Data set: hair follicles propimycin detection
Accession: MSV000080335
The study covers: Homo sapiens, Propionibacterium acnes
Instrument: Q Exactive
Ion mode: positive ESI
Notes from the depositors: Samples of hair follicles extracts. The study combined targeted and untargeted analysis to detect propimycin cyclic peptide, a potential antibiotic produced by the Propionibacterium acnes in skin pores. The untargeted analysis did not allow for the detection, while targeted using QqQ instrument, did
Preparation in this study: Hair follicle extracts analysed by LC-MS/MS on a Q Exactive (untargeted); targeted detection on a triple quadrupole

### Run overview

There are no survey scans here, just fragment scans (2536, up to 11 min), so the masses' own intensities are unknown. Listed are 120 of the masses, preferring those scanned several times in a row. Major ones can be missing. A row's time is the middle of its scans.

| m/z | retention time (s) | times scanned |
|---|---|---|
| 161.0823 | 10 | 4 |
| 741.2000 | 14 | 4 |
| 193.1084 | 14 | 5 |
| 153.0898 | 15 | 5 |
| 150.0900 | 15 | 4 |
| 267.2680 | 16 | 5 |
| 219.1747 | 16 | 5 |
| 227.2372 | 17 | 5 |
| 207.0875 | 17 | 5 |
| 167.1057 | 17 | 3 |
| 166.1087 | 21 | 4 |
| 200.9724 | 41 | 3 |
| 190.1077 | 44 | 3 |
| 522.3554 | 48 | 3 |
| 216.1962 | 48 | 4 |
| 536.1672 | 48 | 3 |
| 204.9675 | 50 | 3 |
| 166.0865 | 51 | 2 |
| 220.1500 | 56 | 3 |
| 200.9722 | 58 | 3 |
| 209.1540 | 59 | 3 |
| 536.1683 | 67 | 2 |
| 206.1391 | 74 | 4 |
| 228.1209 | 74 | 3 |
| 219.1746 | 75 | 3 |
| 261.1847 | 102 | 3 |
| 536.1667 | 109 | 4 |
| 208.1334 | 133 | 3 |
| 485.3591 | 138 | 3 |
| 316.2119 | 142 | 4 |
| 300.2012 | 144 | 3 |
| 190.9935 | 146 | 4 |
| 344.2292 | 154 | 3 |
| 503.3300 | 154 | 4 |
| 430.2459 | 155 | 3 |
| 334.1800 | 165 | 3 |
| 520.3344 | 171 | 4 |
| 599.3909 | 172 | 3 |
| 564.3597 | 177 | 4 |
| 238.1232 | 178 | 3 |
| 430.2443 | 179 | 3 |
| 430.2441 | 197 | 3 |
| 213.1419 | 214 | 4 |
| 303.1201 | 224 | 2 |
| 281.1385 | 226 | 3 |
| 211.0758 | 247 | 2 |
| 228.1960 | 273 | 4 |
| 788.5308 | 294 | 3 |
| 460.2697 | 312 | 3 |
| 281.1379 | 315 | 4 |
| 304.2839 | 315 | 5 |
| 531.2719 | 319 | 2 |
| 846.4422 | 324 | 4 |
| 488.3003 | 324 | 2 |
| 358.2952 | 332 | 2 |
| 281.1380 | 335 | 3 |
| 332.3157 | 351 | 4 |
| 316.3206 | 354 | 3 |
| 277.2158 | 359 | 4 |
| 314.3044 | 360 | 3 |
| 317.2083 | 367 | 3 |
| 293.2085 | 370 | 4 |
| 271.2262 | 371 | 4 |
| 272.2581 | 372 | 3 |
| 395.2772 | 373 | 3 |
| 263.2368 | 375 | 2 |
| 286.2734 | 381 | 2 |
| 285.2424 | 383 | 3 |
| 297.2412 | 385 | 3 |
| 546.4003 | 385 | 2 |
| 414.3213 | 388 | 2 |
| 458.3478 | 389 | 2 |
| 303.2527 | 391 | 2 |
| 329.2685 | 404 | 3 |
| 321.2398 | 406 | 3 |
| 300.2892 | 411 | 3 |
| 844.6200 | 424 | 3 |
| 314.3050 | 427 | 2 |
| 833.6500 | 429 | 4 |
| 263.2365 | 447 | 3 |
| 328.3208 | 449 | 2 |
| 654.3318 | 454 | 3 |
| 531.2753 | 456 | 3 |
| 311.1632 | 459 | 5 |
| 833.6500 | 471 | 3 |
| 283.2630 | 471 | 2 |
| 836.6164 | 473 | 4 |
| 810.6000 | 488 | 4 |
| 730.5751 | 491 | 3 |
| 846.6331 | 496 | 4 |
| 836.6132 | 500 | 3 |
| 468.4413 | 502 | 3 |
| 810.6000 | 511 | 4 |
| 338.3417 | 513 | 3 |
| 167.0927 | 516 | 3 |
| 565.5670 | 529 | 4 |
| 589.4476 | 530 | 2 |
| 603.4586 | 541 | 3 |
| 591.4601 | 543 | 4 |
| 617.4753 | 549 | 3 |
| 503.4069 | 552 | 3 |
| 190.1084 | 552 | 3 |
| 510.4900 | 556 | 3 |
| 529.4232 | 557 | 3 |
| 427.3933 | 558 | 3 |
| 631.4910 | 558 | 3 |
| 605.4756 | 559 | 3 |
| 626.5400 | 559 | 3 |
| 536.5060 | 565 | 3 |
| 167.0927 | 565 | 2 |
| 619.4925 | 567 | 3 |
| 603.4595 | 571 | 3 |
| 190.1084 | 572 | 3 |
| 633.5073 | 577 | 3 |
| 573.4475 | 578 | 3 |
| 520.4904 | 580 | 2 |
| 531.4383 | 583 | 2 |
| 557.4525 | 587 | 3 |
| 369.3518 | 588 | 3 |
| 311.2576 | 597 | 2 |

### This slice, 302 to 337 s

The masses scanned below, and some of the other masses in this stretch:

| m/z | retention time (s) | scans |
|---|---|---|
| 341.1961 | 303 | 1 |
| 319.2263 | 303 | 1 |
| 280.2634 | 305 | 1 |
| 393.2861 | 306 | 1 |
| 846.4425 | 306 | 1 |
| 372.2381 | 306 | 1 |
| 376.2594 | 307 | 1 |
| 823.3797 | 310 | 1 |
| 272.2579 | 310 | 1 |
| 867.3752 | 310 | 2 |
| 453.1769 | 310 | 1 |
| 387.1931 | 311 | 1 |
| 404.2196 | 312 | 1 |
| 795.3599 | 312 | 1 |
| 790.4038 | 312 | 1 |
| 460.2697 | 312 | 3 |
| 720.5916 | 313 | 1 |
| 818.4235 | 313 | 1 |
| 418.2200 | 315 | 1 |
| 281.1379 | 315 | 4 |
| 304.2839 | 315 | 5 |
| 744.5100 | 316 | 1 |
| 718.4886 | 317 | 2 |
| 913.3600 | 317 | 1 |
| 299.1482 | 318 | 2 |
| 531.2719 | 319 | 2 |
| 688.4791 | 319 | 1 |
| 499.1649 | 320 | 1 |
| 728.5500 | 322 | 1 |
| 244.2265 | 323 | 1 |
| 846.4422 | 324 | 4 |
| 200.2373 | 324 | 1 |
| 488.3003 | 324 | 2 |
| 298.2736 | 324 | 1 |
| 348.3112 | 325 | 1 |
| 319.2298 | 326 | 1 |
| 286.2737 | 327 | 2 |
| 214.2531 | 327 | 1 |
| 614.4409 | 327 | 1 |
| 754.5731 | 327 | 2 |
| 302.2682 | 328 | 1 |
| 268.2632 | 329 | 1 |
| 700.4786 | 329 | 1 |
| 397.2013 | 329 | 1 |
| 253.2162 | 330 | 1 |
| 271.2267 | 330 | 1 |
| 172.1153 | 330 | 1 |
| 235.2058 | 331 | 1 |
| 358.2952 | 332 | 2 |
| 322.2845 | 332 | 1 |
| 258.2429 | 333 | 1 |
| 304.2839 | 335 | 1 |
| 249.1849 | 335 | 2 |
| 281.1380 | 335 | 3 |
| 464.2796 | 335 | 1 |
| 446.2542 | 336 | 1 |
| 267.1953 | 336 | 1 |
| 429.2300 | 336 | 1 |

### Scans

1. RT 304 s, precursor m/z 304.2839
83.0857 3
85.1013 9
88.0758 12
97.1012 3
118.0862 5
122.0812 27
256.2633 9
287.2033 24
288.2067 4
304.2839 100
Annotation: [M+H]+ of C17H37NO3; a weak lead is N,N-bis(2-hydroxyethyl)tridecan-1-amine oxide, CCCCCCCCCCCCC[N+]([O-])(CCO)CCO or something close to it. A better scan would help confirm this.
Fragment ions: 304.2839 precursor; 256.2633 C16H34NO+ (CH4O2 lost); 122.0812 C4H12NO3+ (C13H26 lost); 118.0862 C5H12NO2+ (C12H26O lost); 97.1012 C7H13+; 88.0758 C4H10NO+; 85.1013 C6H13+; 83.0857 C6H11+

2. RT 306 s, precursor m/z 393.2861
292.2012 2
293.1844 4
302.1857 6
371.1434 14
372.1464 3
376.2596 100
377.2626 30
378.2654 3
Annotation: Tentatively CC(C)(C)C(=O)Nc1cc(NC(=O)C(C)(C)C)cc(NC(=O)C(C)(C)C)c1 (C21H33N3O3, [M+NH4]+). Class: Benzene and substituted derivatives.
Ranked candidates for C21H33N3O3 [M+NH4]+: 0.66 CC(C)(C)C(=O)Nc1cc(NC(=O)C(C)(C)C)cc(NC(=O)C(C)(C)C)c1; 0.05 N-[3,5-bis(2-methylbutanoylamino)phenyl]-2-methylbutanamide, CCC(C)C(=O)Nc1cc(NC(=O)C(C)CC)cc(NC(=O)C(C)CC)c1; 0.29 other
Fragment ions: 376.2596 C21H34N3O3+ (NH3 lost)

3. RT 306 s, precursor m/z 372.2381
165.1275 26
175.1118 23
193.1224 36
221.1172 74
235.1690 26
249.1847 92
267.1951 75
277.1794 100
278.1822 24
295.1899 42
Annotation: Likely formula C19H30O6 ([M+NH4]+, ion C19H34NO6+).
Fragment ions: 295.1899 C17H27O4+ (C2H7NO2 lost); 277.1794 C17H25O3+; 267.1951 C16H27O3+ (C3H7NO3 lost); 249.1847 C16H25O2+ (C3H9NO4 lost); 235.1690 C15H23O2+ (C4H11NO4 lost); 193.1224 C12H17O2+ (C7H17NO4 lost); 175.1118 C12H15O+; 165.1275 C11H17O+

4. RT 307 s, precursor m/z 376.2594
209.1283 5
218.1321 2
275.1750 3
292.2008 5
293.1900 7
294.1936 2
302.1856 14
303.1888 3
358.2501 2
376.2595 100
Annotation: Appears at about the same time as scan 2, and the two masses fit one molecule, C21H33N3O3, as [M+NH4]+ there and [M+H]+ here. [M+H]+ of C21H33N3O3, probably CC(C)(C)C(=O)Nc1cc(NC(=O)C(C)(C)C)cc(NC(=O)C(C)(C)C)c1.
Ranked candidates for C21H33N3O3 [M+H]+: 0.75 CC(C)(C)C(=O)Nc1cc(NC(=O)C(C)(C)C)cc(NC(=O)C(C)(C)C)c1; 0.25 other
Fragment ions: 376.2595 precursor; 358.2501 C21H32N3O2+ (H2O lost); 302.1856 C17H24N3O2+ (C4H10O lost); 292.2008 C16H26N3O2+ (C5H8O lost); 275.1750 C16H23N2O2+ (C5H11NO lost); 209.1283 C11H17N2O2+ (C10H17NO lost)

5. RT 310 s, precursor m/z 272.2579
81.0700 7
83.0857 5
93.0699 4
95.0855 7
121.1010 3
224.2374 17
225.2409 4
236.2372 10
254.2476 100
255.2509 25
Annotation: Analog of SPB 18:1;O2; mass difference -28.0313, -C2H4. (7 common, 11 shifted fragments) So [M+H]+ of C16H33NO2. The link is tentative.
Fragment ions: 254.2476 C16H32NO+ (H2O lost); 236.2372 C16H30N+ (2 H2O lost); 224.2374 C15H30N+ (CH4O2 lost); 95.0855 C7H11+; 93.0699 C7H9+; 83.0857 C6H11+ (C10H23NO2 lost); 81.0700 C6H9+

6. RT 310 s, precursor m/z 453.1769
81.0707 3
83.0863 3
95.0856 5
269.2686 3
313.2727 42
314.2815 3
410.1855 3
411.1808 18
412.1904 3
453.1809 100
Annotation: Small ions: 95.0856 C7H11+, 83.0863 C6H11+, 81.0707 C6H9+.

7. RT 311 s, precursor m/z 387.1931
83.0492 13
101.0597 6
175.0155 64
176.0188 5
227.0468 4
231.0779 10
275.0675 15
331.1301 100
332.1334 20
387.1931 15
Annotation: Best ion formula, uncertain: C21H27N2O5+.
Fragment ions: 387.1931 precursor; 331.1301 C17H19N2O5+ (C4H8 lost); 275.0675 C13H11N2O5+ (C8H16 lost); 231.0779 C12H11N2O3+ (C9H16O2 lost); 101.0597 C5H9O2+; 83.0492 C5H7O+

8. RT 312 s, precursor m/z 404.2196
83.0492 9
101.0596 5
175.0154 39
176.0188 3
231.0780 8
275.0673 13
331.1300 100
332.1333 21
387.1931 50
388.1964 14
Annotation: Likely metal adduct ion.

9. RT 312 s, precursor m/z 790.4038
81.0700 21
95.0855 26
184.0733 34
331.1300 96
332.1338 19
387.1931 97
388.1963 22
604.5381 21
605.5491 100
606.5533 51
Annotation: Small ions: 95.0855 C7H11+, 81.0700 C6H9+.

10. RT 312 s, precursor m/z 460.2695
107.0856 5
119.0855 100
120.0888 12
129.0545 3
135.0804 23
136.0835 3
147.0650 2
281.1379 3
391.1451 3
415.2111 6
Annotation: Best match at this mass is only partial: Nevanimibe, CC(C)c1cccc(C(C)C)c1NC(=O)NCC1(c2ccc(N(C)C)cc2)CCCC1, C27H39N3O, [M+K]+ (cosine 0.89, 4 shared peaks). Small ions: 119.0855 C9H11+, 107.0856 C8H11+.

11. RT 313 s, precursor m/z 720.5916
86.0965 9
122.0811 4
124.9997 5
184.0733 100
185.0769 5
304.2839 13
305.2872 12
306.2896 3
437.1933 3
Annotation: [M+H]+ of PC O-32:0, C40H82NO7P (rule-based lipid annotation). Only the total of carbons and double bonds is known.
Fragment ions: 304.2839 C17H38NO3+; 184.0733 C5H15NO4P+; 124.9997 C2H6O4P+; 122.0811 C4H12NO3+; 86.0965 C5H12N+

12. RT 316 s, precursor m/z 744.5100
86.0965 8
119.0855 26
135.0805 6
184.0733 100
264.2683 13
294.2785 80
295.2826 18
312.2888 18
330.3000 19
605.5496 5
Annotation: Small ions: 119.0855 C9H11+, 86.0965 C5H12N+.

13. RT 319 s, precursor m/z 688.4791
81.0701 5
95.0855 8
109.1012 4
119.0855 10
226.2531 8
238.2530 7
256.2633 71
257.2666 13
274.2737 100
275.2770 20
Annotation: Candidate ion formulas, none certain: C40H66NO8+, score 0.27. Small ions: 119.0855 C9H11+, 95.0855 C7H11+, 81.0701 C6H9+.

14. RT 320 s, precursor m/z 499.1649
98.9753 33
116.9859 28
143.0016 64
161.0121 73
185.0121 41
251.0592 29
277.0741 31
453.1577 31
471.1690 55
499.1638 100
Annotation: Mass differences fit CO to 471.1690, CH2O2 to 453.1577.

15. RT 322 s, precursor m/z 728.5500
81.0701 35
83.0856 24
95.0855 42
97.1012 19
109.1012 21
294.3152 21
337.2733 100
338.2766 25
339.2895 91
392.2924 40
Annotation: Small ions: 109.1012 C8H13+, 97.1012 C7H13+, 95.0855 C7H11+, 83.0856 C6H11+, 81.0701 C6H9+.

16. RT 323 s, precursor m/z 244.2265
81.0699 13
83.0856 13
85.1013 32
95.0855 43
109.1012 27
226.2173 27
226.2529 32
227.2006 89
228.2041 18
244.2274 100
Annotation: [M+H]+ of C14H29NO2; a weak lead is N-lauroylethanolamine, CCCCCCCCCCCC(=O)NCCO or something close to it. Class: Organonitrogen compounds.
Fragment ions: 244.2274 precursor; 227.2006 C14H27O2+ (NH3 lost); 226.2173 C14H28NO+ (H2O lost); 109.1012 C8H13+; 95.0855 C7H11+; 85.1013 C6H13+ (C8H17NO2 lost); 83.0856 C6H11+ (C8H19NO2 lost); 81.0699 C6H9+

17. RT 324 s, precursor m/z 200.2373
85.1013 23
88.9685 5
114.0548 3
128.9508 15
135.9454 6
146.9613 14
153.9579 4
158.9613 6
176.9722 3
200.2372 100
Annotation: Best ion formula, uncertain: C13H30N+.

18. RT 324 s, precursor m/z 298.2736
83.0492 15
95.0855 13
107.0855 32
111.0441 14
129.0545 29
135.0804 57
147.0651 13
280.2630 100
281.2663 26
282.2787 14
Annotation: Tentatively the lipid SPB 18:2;O2 (C18H35NO2, [M+H]+).
Fragment ions: 280.2630 C18H34NO+ (H2O lost); 135.0804 C9H11O+; 111.0441 C6H7O2+; 107.0855 C8H11+; 95.0855 C7H11+; 83.0492 C5H7O+

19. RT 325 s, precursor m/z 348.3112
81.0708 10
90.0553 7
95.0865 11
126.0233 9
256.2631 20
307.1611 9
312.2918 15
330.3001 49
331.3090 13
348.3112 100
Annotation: Likely formula C19H41NO4 ([M+H]+, ion C19H42NO4+).
Fragment ions: 348.3112 precursor; 330.3001 C19H40NO3+ (H2O lost); 312.2918 C19H38NO2+ (2 H2O lost); 256.2631 C16H34NO+ (C3H8O3 lost); 95.0865 C7H11+; 90.0553 C3H8NO2+; 81.0708 C6H9+

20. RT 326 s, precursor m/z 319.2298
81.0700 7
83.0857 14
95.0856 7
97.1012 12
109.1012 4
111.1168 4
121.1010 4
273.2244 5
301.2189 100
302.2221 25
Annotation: Candidate ion formulas, none certain: C17H35O3S+, score 0.85. Top candidate: [M+H]+ of C17H34O3S. If C17H35O3S+: assigned product ions: 301.2189 C17H33O2S+, 273.2244 C16H33OS+, 111.1168 C8H15+, 109.1012 C8H13+, 97.1012 C7H13+, 95.0856 C7H11+, 83.0857 C6H11+, 81.0700 C6H9+. Mass differences fit H2O to 301.2189.

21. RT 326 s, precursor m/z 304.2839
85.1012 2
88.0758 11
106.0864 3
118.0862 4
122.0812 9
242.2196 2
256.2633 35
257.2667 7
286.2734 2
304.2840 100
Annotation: [M+H]+ of C17H37NO3; a weak lead is N,N-bis(2-hydroxyethyl)tridecan-1-amine oxide, CCCCCCCCCCCCC[N+]([O-])(CCO)CCO or something close to it. Class: Organonitrogen compounds.
Fragment ions: 304.2840 precursor; 286.2734 C17H36NO2+ (H2O lost); 256.2633 C16H34NO+ (CH4O2 lost); 122.0812 C4H12NO3+ (C13H26 lost); 118.0862 C5H12NO2+ (C12H26O lost); 106.0864 C4H12NO2+ (C13H26O lost); 88.0758 C4H10NO+; 85.1012 C6H13+

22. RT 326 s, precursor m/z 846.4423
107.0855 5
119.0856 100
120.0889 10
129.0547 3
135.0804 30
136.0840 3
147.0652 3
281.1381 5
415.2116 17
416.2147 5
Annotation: Best ion formula, uncertain: C48H64NO12+. This ion alone may not settle the call.
Fragment ions: 415.2116 C24H31O6+; 281.1381 C15H21O5+; 135.0804 C9H11O+; 119.0856 C9H11+; 107.0855 C8H11+

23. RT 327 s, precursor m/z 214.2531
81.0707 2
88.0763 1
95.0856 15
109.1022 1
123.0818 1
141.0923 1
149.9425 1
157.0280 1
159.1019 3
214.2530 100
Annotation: Composition C14H32N+; not identified further.

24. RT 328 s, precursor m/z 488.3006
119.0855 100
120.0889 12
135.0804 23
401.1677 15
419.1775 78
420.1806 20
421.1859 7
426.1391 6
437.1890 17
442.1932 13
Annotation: Composition C28H42NO6+; not identified further. A better scan would help confirm this. Much of the strong signal is not assigned to this ion.

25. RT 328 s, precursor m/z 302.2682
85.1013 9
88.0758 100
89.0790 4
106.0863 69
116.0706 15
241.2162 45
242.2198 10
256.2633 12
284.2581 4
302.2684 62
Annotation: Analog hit: Lauryl diethanolamide | CCCCCCCCCCCC(=O)N(CCO)CCO | [M+H]+ | delta +14.0157 | +CH2. 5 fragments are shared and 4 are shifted. Ion C17H36NO3+, neutral C17H35NO3. Reads as one more CH2 (methylated form or homolog). Treat the relationship as a lead only.
Fragment ions: 302.2684 precursor; 284.2581 C17H34NO2+ (H2O lost); 241.2162 C15H29O2+ (C2H7NO lost); 106.0863 C4H12NO2+ (C13H24O lost); 88.0758 C4H10NO+; 85.1013 C6H13+

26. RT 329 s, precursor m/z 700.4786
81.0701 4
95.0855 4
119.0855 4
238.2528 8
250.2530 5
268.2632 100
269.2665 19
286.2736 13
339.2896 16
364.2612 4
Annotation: Candidate ion formulas, none certain: C41H66NO8+, score 0.21.

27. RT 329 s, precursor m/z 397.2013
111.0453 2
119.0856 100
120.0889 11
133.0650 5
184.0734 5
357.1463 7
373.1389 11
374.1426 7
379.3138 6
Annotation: Best ion formula, uncertain: C24H29O5+. This ion alone may not settle the call.
Fragment ions: 133.0650 C9H9O+; 119.0856 C9H11+

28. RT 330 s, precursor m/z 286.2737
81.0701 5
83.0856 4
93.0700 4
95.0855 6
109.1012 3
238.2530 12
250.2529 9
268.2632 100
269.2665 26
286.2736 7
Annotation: [M+H]+ of C17H35NO2; a weak lead is 1-aminoheptadec-3-ene-1,2-diol, CCCCCCCCCCCCCC=CC(O)C(N)O or something close to it.
Fragment ions: 286.2736 precursor; 268.2632 C17H34NO+ (H2O lost); 250.2529 C17H32N+ (2 H2O lost); 238.2530 C16H32N+ (CH4O2 lost); 95.0855 C7H11+; 81.0701 C6H9+

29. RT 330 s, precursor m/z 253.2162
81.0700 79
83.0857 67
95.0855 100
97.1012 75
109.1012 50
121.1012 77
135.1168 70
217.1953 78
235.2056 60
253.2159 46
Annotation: Composition C16H29O2+; not identified further.
Fragment ions: 253.2159 precursor; 235.2056 C16H27O+ (H2O lost); 217.1953 C16H25+ (2 H2O lost); 135.1168 C10H15+ (C6H14O2 lost); 109.1012 C8H13+ (C8H16O2 lost); 97.1012 C7H13+ (C9H16O2 lost); 95.0855 C7H11+ (C9H18O2 lost); 83.0857 C6H11+ (C10H18O2 lost); 81.0700 C6H9+ (C10H20O2 lost)

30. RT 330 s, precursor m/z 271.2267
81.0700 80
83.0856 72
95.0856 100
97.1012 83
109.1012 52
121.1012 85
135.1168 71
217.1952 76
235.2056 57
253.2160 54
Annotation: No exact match. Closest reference: 3-hydroxylauric acid, CCCCCCCCCC(O)CC(=O)O ([M+H]+ 217.1798), shifted by +54.0470 (+C4H6). 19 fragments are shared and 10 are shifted. Formula C16H30O3, [M+H]+. The link is tentative.
Fragment ions: 253.2160 C16H29O2+ (H2O lost); 235.2056 C16H27O+ (2 H2O lost); 217.1952 C16H25+ (3 H2O lost); 135.1168 C10H15+; 109.1012 C8H13+ (C8H18O3 lost); 97.1012 C7H13+ (C9H18O3 lost); 95.0856 C7H11+ (C9H20O3 lost); 83.0856 C6H11+ (C10H20O3 lost); 81.0700 C6H9+ (C10H22O3 lost)

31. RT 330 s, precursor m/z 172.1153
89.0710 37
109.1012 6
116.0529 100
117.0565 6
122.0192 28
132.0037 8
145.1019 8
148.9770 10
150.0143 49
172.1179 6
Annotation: Best ion formula, uncertain: C9H18NS+.

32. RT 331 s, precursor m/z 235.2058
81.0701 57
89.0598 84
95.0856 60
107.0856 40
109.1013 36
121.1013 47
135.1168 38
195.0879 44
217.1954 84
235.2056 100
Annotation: Appears at about the same time as scan 30, and together they fit one molecule, C16H30O3, as [M+H]+ there and [M+H-2H2O]+ here. So this ion is probably C16H27O+.
Fragment ions: 235.2056 precursor; 217.1954 C16H25+ (H2O lost); 135.1168 C10H15+ (C6H12O lost); 109.1013 C8H13+ (C8H14O lost); 107.0856 C8H11+ (C8H16O lost); 95.0856 C7H11+ (C9H16O lost); 81.0701 C6H9+ (C10H18O lost)

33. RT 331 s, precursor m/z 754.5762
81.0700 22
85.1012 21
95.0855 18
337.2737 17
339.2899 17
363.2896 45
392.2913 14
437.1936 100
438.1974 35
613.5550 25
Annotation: Composition C43H81NO7P+; not identified further. Class: Glycerophospholipids.
Fragment ions: 613.5550 C41H73O3+ (C2H8NO4P lost); 392.2913 C20H43NO4P+; 363.2896 C23H39O3+; 339.2899 C21H39O3+; 337.2737 C21H37O3+; 95.0855 C7H11+; 85.1012 C6H13+; 81.0700 C6H9+

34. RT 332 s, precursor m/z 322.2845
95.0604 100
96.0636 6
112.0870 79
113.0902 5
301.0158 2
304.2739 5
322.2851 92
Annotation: Likely formula C19H35N3O ([M+H]+, ion C19H36N3O+). Class: Fatty Acyls.
Ranked candidates for C19H35N3O [M+H]+: 0.17 histamine-C14:0, CCCCCCCCCCCCCC(=O)NCCc1ncc[nH]1; 0.83 other
Fragment ions: 322.2851 precursor; 304.2739 C19H34N3+ (H2O lost); 112.0870 C5H10N3+; 95.0604 C5H7N2+

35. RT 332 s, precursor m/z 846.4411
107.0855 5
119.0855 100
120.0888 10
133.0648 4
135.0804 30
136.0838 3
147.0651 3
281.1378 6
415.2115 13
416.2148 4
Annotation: Best ion formula, uncertain: C48H64NO12+. This ion alone may not settle the call.
Fragment ions: 415.2115 C24H31O6+; 281.1378 C15H21O5+; 135.0804 C9H11O+; 133.0648 C9H9O+; 119.0855 C9H11+; 107.0855 C8H11+

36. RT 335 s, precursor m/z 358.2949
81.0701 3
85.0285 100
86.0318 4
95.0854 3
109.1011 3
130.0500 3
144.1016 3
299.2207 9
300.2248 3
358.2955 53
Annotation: Level 3: CAR 13:0 | C20H39NO4 | [M+H]+.
Fragment ions: 358.2955 precursor; 299.2207 C17H31O4+ (C3H9N lost); 85.0285 C4H5O2+

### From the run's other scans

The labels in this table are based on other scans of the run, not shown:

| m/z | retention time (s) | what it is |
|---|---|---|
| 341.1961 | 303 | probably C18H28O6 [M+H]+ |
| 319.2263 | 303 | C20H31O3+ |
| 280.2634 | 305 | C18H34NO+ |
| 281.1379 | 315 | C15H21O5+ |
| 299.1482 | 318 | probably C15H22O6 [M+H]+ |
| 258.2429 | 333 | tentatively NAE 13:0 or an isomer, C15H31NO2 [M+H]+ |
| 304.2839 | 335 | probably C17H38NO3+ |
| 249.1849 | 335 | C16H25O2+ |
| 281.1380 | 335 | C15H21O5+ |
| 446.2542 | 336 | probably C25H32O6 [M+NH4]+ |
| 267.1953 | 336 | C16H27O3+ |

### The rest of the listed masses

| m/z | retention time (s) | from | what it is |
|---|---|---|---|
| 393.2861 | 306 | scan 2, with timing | probably [M+NH4]+ of the molecule that gives 376.2594 (C21H33N3O3), usually a lab contaminant |
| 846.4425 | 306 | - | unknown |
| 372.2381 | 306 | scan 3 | probably C19H30O6 [M+NH4]+ |
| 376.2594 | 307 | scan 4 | likely CC(C)(C)C(=O)Nc1cc(NC(=O)C(C)(C)C)cc(NC(=O)C(C)(C)C)c1, C21H33N3O3 [M+H]+, usually a lab contaminant |
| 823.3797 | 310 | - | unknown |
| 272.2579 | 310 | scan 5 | probably C16H33NO2 [M+H]+ |
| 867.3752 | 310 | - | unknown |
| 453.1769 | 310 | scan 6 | unknown |
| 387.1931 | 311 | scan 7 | tentatively C21H27N2O5+ |
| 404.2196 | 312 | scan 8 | probably a metal adduct ion |
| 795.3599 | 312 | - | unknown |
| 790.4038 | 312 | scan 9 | unknown |
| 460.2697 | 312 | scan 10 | unknown |
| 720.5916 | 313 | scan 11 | PC O-32:0, C40H82NO7P [M+H]+ |
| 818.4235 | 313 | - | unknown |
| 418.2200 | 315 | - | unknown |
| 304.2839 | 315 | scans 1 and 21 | tentatively N,N-bis(2-hydroxyethyl)tridecan-1-amine oxide or an isomer, C17H37NO3 [M+H]+, usually a lab contaminant |
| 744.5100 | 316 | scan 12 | unknown |
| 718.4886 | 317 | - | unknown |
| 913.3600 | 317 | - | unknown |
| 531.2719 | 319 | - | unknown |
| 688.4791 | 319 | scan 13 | unknown |
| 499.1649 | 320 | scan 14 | unknown |
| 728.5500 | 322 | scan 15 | unknown |
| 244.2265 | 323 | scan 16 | tentatively N-lauroylethanolamine or an isomer, C14H29NO2 [M+H]+ |
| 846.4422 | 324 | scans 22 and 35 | tentatively C48H64NO12+ |
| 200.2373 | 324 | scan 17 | tentatively C13H30N+ |
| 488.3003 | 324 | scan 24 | probably C28H42NO6+ (the spectrum may be mixed) |
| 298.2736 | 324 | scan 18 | tentatively SPB 18:2;O2, C18H35NO2 [M+H]+ |
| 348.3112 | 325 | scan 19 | probably C19H41NO4 [M+H]+ |
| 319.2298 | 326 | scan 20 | unknown |
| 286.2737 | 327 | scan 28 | tentatively 1-aminoheptadec-3-ene-1,2-diol or an isomer, C17H35NO2 [M+H]+ |
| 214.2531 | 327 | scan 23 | probably C14H32N+ |
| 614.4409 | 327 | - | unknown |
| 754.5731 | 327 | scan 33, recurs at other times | C43H81NO7P+ (perhaps background, or a peak's tail) |
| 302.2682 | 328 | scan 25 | probably C17H35NO3 [M+H]+ |
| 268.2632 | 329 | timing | probably [M+H-H2O]+ of the molecule that gives 286.2737 (tentatively 1-aminoheptadec-3-ene-1,2-diol or an isomer) |
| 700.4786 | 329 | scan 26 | unknown |
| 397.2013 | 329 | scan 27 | tentatively C24H29O5+ |
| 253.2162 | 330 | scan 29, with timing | probably [M+H-H2O]+ of the molecule that gives 271.2267 (C16H30O3) |
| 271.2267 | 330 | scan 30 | probably C16H30O3 [M+H]+ |
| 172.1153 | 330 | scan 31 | tentatively C9H18NS+ |
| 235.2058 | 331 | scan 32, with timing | probably [M+H-2H2O]+ of the molecule that gives 271.2267 (C16H30O3) |
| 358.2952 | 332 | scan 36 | CAR 13:0, C20H39NO4 [M+H]+ |
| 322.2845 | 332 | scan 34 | probably C19H35N3O [M+H]+ |
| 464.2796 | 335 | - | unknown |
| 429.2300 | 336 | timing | probably [M+H]+ of the molecule that gives 446.2542 (C25H32O6) |

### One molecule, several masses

- At 307 s, 2 masses probably come from one molecule, likely CC(C)(C)C(=O)Nc1cc(NC(=O)C(C)(C)C)cc(NC(=O)C(C)(C)C)c1 (C21H33N3O3), usually a lab contaminant: 376.2594 [M+H]+ and 393.2861 [M+NH4]+.
- At 327 s, 2 masses probably come from one molecule, tentatively 1-aminoheptadec-3-ene-1,2-diol or an isomer (C17H35NO2): 286.2737 [M+H]+ and 268.2632 [M+H-H2O]+.
- At 330 s, 3 masses probably come from one molecule, C16H30O3: 271.2267 [M+H]+, 253.2162 [M+H-H2O]+ and 235.2058 [M+H-2H2O]+.
- At 336 s, 2 masses probably come from one molecule, C25H32O6: 446.2542 [M+NH4]+ and 429.2300 [M+H]+.